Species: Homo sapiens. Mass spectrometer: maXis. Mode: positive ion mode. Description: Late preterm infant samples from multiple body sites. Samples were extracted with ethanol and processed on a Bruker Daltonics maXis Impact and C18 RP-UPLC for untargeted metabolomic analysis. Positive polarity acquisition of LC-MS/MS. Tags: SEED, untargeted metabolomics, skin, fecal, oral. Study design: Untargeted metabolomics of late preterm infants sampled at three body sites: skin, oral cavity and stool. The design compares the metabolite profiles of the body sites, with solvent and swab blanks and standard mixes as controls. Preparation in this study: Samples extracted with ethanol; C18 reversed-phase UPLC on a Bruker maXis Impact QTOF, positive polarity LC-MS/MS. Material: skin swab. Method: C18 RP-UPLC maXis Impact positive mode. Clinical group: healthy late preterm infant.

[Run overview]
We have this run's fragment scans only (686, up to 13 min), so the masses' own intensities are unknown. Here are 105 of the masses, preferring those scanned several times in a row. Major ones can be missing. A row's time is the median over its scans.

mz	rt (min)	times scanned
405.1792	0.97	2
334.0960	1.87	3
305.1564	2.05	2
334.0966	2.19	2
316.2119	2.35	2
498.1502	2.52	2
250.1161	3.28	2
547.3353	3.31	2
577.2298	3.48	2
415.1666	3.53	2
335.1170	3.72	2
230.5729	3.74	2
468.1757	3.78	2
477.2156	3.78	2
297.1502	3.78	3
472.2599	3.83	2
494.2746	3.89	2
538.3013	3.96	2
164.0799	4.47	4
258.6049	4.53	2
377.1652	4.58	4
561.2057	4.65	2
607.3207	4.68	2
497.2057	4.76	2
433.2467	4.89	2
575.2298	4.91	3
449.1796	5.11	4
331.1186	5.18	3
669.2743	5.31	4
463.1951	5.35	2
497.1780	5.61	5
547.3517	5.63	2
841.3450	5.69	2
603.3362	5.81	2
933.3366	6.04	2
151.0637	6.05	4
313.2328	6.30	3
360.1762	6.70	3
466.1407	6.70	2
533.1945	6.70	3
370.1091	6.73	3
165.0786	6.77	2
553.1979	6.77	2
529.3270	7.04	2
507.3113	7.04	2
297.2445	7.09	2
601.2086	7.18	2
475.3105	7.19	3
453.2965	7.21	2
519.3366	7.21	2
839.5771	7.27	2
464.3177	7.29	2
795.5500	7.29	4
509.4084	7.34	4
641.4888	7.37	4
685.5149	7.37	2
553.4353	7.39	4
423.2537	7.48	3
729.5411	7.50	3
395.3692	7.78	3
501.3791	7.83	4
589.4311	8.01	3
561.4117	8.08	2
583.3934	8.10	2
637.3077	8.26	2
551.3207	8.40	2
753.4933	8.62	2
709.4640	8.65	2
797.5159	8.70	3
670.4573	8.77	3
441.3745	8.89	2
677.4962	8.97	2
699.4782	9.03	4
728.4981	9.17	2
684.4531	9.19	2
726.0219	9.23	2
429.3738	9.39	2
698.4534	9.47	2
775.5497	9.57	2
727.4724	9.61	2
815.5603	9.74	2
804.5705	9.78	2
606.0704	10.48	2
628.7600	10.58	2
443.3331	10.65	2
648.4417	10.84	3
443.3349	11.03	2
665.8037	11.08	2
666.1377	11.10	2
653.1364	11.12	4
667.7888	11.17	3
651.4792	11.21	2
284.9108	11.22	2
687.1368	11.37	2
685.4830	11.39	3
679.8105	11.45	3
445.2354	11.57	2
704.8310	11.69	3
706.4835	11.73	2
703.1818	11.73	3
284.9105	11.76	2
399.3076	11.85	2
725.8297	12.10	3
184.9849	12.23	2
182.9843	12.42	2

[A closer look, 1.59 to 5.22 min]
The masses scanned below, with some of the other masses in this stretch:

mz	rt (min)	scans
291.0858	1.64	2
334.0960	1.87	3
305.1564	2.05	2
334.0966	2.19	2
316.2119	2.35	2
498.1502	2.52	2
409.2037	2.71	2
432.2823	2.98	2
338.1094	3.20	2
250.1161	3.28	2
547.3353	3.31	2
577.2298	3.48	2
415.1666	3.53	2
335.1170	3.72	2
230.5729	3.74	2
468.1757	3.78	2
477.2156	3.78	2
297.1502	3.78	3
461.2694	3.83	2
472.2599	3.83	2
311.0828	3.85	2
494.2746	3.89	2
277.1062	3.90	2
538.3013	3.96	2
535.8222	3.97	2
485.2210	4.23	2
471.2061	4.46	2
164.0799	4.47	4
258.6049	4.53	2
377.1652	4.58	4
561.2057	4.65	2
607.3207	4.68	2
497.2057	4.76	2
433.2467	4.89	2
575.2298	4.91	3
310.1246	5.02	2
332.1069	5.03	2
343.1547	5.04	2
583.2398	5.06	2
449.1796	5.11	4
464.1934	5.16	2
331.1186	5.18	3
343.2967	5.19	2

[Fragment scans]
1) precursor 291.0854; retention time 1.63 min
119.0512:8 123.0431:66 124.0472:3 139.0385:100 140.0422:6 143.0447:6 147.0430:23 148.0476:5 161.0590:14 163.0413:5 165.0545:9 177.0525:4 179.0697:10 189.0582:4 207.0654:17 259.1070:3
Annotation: [M+H]+, C15H14O6, c1c(O)cc(O)c2c1OC(c1ccc(O)c(O)c1)C(O)C2, epicatechin [level 2] Alternative with the same formula: 3`,4,4`,5,7-Pentahydroxyflavan (Oc1cc(O)c2c(c1)OC(c1ccc(O)c(O)c1)CC2O). Compound class: Phenylpropanoids and polyketides / Flavonoids.
Annotated peaks: 207.0654 C11H11O4+ loss of C4H4O2; 179.0697 C10H11O3+; 165.0545 C9H9O3+; 161.0590 C10H9O2+; 147.0430 C9H7O2+; 139.0385 C7H7O3+; 123.0431 C7H7O2+; 119.0512 C8H7O+

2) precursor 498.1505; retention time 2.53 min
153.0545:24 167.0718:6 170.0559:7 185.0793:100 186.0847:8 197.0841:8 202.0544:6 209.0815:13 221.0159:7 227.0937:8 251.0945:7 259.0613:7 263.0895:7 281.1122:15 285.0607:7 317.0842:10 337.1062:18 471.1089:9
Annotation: Composition C19H29N3NaO9S+; not identified further. Another ion of the same compound would help confirm this. Confidence 0.90.
Annotated peaks: 209.0815 C11H13O4+; 197.0841 C7H17O4S+; 167.0718 C9H11O3+; 153.0545 C8H9O3+

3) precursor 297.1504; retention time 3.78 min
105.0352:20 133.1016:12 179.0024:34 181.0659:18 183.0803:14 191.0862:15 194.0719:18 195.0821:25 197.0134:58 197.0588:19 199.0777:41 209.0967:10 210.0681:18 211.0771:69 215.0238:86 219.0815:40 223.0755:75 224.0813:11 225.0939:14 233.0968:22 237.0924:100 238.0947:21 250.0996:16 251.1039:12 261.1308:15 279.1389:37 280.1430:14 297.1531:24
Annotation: Ion C19H21O3+, likely [M+H]+ of C19H20O3; structure open. Confidence 0.92.
Possible structures (probability): 0.09 acerogenin E, O=C1CCCCc2ccc(O)c(c2)-c2cc(ccc2O)CC1 as [M+H]+; 0.04 Oc1ccc2cc1-c1cc(ccc1O)CCC(O)CC(O)CC2 as [M+H-H2O]+; 0.87 none of these
Annotated peaks: 279.1389 C19H19O2+ loss of H2O; 261.1308 C19H17O+ loss of 2 H2O; 237.0924 C16H13O2+ loss of C3H8O; 233.0968 C17H13O+; 225.0939 C15H13O2+ loss of C4H8O; 223.0755 C15H11O2+ loss of C4H10O; 219.0815 C16H11O+; 211.0771 C14H11O2+ loss of C5H10O; 209.0967 C15H13O+ loss of C4H8O2; 199.0777 C13H11O2+ loss of C6H10O; 197.0588 C13H9O2+; 195.0821 C14H11O+; 191.0862 C15H11+; 183.0803 C13H11O+; 181.0659 C13H9O+; 133.1016 C10H13+; 105.0352 C7H5O+

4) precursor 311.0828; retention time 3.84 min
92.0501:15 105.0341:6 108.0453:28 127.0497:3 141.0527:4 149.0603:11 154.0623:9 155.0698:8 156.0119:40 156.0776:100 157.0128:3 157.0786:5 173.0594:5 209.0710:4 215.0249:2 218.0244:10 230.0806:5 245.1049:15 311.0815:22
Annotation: Composition C12H15N4O4S+; not identified further. Confidence 1.00. Likely class: Benzene and substituted derivatives.
Annotated peaks: 311.0815 C12H15N4O4S+ precursor; 245.1049 C12H13N4O2+ loss of H2O2S; 218.0244 C6H8N3O4S+ loss of C6H7N; 156.0776 C6H10N3O2+; 156.0119 C6H6NO2S+; 155.0698 C8H11O3+; 154.0623 C6H8N3O2+; 149.0603 C9H9O2+; 108.0453 C6H6NO+; 105.0341 C7H5O+; 92.0501 C6H6N+

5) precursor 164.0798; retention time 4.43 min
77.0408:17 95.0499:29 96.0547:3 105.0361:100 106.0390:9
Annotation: Ion formula probably C10H11O2+. The selected precursor is its M+1 isotope peak.

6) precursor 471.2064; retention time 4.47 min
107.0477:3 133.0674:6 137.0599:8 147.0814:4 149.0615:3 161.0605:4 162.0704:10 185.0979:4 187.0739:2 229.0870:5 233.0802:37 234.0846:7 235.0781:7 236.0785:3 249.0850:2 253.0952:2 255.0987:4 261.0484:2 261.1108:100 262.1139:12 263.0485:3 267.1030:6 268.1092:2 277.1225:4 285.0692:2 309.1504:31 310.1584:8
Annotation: Ion formula probably C26H31O8+. This scan alone may not settle the call. Confidence 0.70.
Annotated peaks: 309.1504 C20H21O3+; 267.1030 C17H15O3+; 261.1108 C15H17O4+; 235.0781 C16H11O2+; 233.0802 C13H13O4+; 229.0870 C14H13O3+; 161.0605 C10H9O2+; 137.0599 C8H9O2+

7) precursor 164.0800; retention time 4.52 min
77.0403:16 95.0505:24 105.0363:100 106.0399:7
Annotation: Composition C10H11O2+; not identified further. The selected precursor is its M+1 isotope peak.

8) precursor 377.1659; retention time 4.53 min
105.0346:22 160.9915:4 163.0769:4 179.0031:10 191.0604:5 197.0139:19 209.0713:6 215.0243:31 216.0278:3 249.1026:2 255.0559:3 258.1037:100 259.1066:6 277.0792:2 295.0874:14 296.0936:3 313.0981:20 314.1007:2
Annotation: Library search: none. Ranked ion formulas (unconfirmed): C18H25N4O3S+ 0.11.

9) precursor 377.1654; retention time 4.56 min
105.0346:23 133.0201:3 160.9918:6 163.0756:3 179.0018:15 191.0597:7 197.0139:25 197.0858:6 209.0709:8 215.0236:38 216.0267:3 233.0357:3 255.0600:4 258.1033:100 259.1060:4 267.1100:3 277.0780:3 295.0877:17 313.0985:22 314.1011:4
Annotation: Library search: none. Ranked ion formulas (unconfirmed): C18H25N4O3S+ 0.18.

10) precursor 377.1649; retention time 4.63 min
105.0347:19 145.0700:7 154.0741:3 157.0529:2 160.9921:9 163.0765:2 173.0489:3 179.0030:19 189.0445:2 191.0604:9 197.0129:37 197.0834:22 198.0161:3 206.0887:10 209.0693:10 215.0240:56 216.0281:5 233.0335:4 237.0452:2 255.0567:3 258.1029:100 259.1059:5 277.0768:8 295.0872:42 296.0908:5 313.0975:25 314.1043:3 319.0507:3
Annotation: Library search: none. Ranked ion formulas (unconfirmed): C18H25N4O3S+ 0.11.

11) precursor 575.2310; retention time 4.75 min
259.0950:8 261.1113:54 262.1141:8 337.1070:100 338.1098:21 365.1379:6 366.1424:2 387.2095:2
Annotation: Ion formula probably C31H36NaO9+. Confidence 0.60.

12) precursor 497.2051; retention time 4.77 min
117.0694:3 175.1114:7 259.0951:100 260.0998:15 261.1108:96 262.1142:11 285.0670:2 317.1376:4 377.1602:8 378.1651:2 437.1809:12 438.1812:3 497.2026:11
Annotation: Ion C22H34NaO11+, likely [M+Na]+ of C22H34O11; structure open. This scan alone may not settle the call. Confidence 0.82.
Annotated peaks: 497.2026 C22H34NaO11+ precursor; 317.1376 C16H22NaO5+

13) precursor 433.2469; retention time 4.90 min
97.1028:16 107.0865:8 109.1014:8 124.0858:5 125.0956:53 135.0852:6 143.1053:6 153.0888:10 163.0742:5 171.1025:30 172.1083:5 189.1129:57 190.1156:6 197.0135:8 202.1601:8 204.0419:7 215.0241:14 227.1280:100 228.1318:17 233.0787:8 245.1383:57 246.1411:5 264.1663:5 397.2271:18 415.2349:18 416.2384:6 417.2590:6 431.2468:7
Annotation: Likely magnesium adduct ion: MgC18H39N3O5S+. Confidence 0.54.

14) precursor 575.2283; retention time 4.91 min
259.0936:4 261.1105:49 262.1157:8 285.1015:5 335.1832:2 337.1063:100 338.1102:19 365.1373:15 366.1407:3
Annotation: Ion formula probably C31H36NaO9+. Confidence 0.60.

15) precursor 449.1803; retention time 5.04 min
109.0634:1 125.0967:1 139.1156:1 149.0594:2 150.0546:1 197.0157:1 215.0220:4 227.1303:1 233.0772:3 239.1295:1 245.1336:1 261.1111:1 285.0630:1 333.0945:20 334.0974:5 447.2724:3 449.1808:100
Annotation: Ion formula probably C21H30NaO9+. This scan alone may not settle the call. Confidence 0.83.
Annotated peaks: 449.1808 C21H30NaO9+ precursor; 333.0945 C15H18NaO7+; 285.0630 C12H13O8+; 239.1295 C13H19O4+; 233.0772 C11H14NaO4+; 227.1303 C12H19O4+; 125.0967 C8H13O+

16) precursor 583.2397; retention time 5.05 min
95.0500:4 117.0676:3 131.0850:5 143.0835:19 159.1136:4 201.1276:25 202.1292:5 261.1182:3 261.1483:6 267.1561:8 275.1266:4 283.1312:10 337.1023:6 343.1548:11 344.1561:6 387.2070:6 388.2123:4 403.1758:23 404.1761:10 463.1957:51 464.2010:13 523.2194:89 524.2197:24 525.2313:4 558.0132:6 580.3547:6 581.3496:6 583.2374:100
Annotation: Ion formula probably C26H40NaO13+. Confidence 0.58.
Annotated peaks: 583.2374 C26H40NaO13+ precursor; 403.1758 C20H28NaO7+; 343.1548 C18H24NaO5+; 337.1023 C9H21O13+; 267.1561 C13H24NaO4+

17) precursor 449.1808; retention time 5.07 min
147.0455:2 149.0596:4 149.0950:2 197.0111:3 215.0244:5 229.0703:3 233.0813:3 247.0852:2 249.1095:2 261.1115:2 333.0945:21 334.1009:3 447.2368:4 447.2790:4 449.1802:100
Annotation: Ion formula probably C21H30NaO9+. This scan alone may not settle the call. Confidence 0.86.
Annotated peaks: 449.1802 C21H30NaO9+ precursor; 333.0945 C15H18NaO7+; 249.1095 C12H18NaO4+; 149.0596 C9H9O2+; 147.0455 C9H7O2+

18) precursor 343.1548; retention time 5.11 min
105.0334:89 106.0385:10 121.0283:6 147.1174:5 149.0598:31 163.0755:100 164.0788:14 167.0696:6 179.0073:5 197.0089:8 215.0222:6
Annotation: Tentatively Di(propylene glycol) dibenzoate, CC(COCC(C)OC(=O)c1ccccc1)OC(=O)c1ccccc1 (C20H22O5, [M+H]+). Confidence 0.59. Likely class: Benzene and substituted derivatives.
Possible structures for C20H22O5 [M+H]+ (probability): 0.59 Di(propylene glycol) dibenzoate, CC(COCC(C)OC(=O)c1ccccc1)OC(=O)c1ccccc1; 0.11 2-(2-benzoyloxypropoxy)propyl benzoate, CC(COC(=O)c1ccccc1)OCC(C)OC(=O)c1ccccc1; 0.10 3-(3-benzoyloxypropoxy)propyl benzoate, O=C(OCCCOCCCOC(=O)c1ccccc1)c1ccccc1; 0.09 2-(1-benzoyloxypropan-2-yloxy)propyl benzoate, CC(COC(=O)c1ccccc1)OC(C)COC(=O)c1ccccc1; 0.11 none of these
Annotated peaks: 167.0696 C9H11O3+; 163.0755 C10H11O2+; 149.0598 C9H9O2+; 147.1174 C11H15+; 121.0283 C7H5O2+; 105.0334 C7H5O+

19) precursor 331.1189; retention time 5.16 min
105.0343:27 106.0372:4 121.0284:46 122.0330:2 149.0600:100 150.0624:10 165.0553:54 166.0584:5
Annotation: Ion C18H19O6+, likely [M+H]+ of C18H18O6; structure open. Confidence 0.93. Likely class: Benzene and substituted derivatives. This scan alone may not settle the call.
Possible structures for C18H18O6 [M+H]+ (probability): 0.15 O=C(OCCOCCOC(=O)c1ccc(O)cc1)c1ccccc1 (in silico); 0.06 O=C(OCCOCCOC(=O)c1ccccc1O)c1ccccc1 (in silico); 0.79 none of these
Annotated peaks: 165.0553 C9H9O3+; 149.0600 C9H9O2+; 121.0284 C7H5O2+; 105.0343 C7H5O+

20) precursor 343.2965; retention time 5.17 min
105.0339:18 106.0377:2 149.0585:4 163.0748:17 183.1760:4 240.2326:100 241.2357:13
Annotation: Composition C19H39N2O3+; not identified further. Confidence 1.00. Likely class: Carboxylic acids and derivatives.
Annotated peaks: 240.2326 C15H30NO+; 183.1760 C12H23O+; 163.0748 C10H11O2+; 105.0339 C7H5O+

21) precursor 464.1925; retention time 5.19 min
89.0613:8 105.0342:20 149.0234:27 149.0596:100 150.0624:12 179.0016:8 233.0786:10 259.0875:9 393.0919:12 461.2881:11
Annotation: Ion C23H30NO9+, likely [M+NH4]+ of C23H26O9; structure open. Confidence 0.94. Likely class: Benzene and substituted derivatives.
Possible structures for C23H26O9 [M+NH4]+ (probability): 0.08 O=C(OCCOCCOC(=O)c1ccccc1C(=O)OCCOCCO)c1ccccc1 (in silico); 0.08 O=C(OCCOCCOCCOCCOC(=O)c1ccccc1C(=O)O)c1ccccc1 (in silico); 0.84 none of these
Annotated peaks: 233.0786 C13H13O4+; 149.0596 C9H9O2+; 149.0234 C8H5O3+; 105.0342 C7H5O+; 89.0613 C4H9O2+

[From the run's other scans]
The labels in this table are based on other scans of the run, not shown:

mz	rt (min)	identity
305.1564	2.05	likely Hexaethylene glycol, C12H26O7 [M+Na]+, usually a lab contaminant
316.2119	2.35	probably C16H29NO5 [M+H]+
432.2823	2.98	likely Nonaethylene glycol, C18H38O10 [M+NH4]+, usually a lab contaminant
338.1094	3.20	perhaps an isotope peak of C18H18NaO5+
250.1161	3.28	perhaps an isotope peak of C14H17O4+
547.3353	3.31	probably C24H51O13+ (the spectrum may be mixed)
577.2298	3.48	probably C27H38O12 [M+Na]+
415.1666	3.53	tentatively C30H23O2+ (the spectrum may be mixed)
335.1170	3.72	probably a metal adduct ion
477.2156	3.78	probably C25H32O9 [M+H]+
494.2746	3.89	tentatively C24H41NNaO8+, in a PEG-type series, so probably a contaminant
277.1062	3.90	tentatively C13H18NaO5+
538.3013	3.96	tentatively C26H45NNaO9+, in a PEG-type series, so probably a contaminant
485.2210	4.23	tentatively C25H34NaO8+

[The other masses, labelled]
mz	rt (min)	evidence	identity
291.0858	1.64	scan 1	putatively epicatechin or an isomer, C15H14O6 [M+H]+
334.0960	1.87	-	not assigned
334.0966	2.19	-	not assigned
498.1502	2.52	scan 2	probably C19H29N3NaO9S+
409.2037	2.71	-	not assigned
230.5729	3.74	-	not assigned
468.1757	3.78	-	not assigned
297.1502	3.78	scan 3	probably C19H20O3 [M+H]+
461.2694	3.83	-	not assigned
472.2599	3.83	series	likely an ethoxylated polymer, in a series with steps of C2H4O
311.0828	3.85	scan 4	C12H15N4O4S+
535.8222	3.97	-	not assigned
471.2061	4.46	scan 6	tentatively C26H31O8+
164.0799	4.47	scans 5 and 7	perhaps an isotope peak of C10H11O2+
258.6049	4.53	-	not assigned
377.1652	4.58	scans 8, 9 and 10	not assigned
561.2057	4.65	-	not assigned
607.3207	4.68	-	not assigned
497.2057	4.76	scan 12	probably C22H34O11 [M+Na]+
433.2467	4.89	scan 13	probably a magnesium adduct ion
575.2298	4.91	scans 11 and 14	tentatively C31H36NaO9+
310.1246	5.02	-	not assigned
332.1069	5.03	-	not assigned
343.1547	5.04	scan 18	tentatively Di(propylene glycol) dibenzoate, C20H22O5 [M+H]+, usually a lab contaminant
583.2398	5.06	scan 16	tentatively C26H40NaO13+
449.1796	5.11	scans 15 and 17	tentatively C21H30NaO9+
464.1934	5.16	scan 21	probably C23H26O9 [M+NH4]+
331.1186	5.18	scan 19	probably C18H18O6 [M+H]+
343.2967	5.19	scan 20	C19H39N2O3+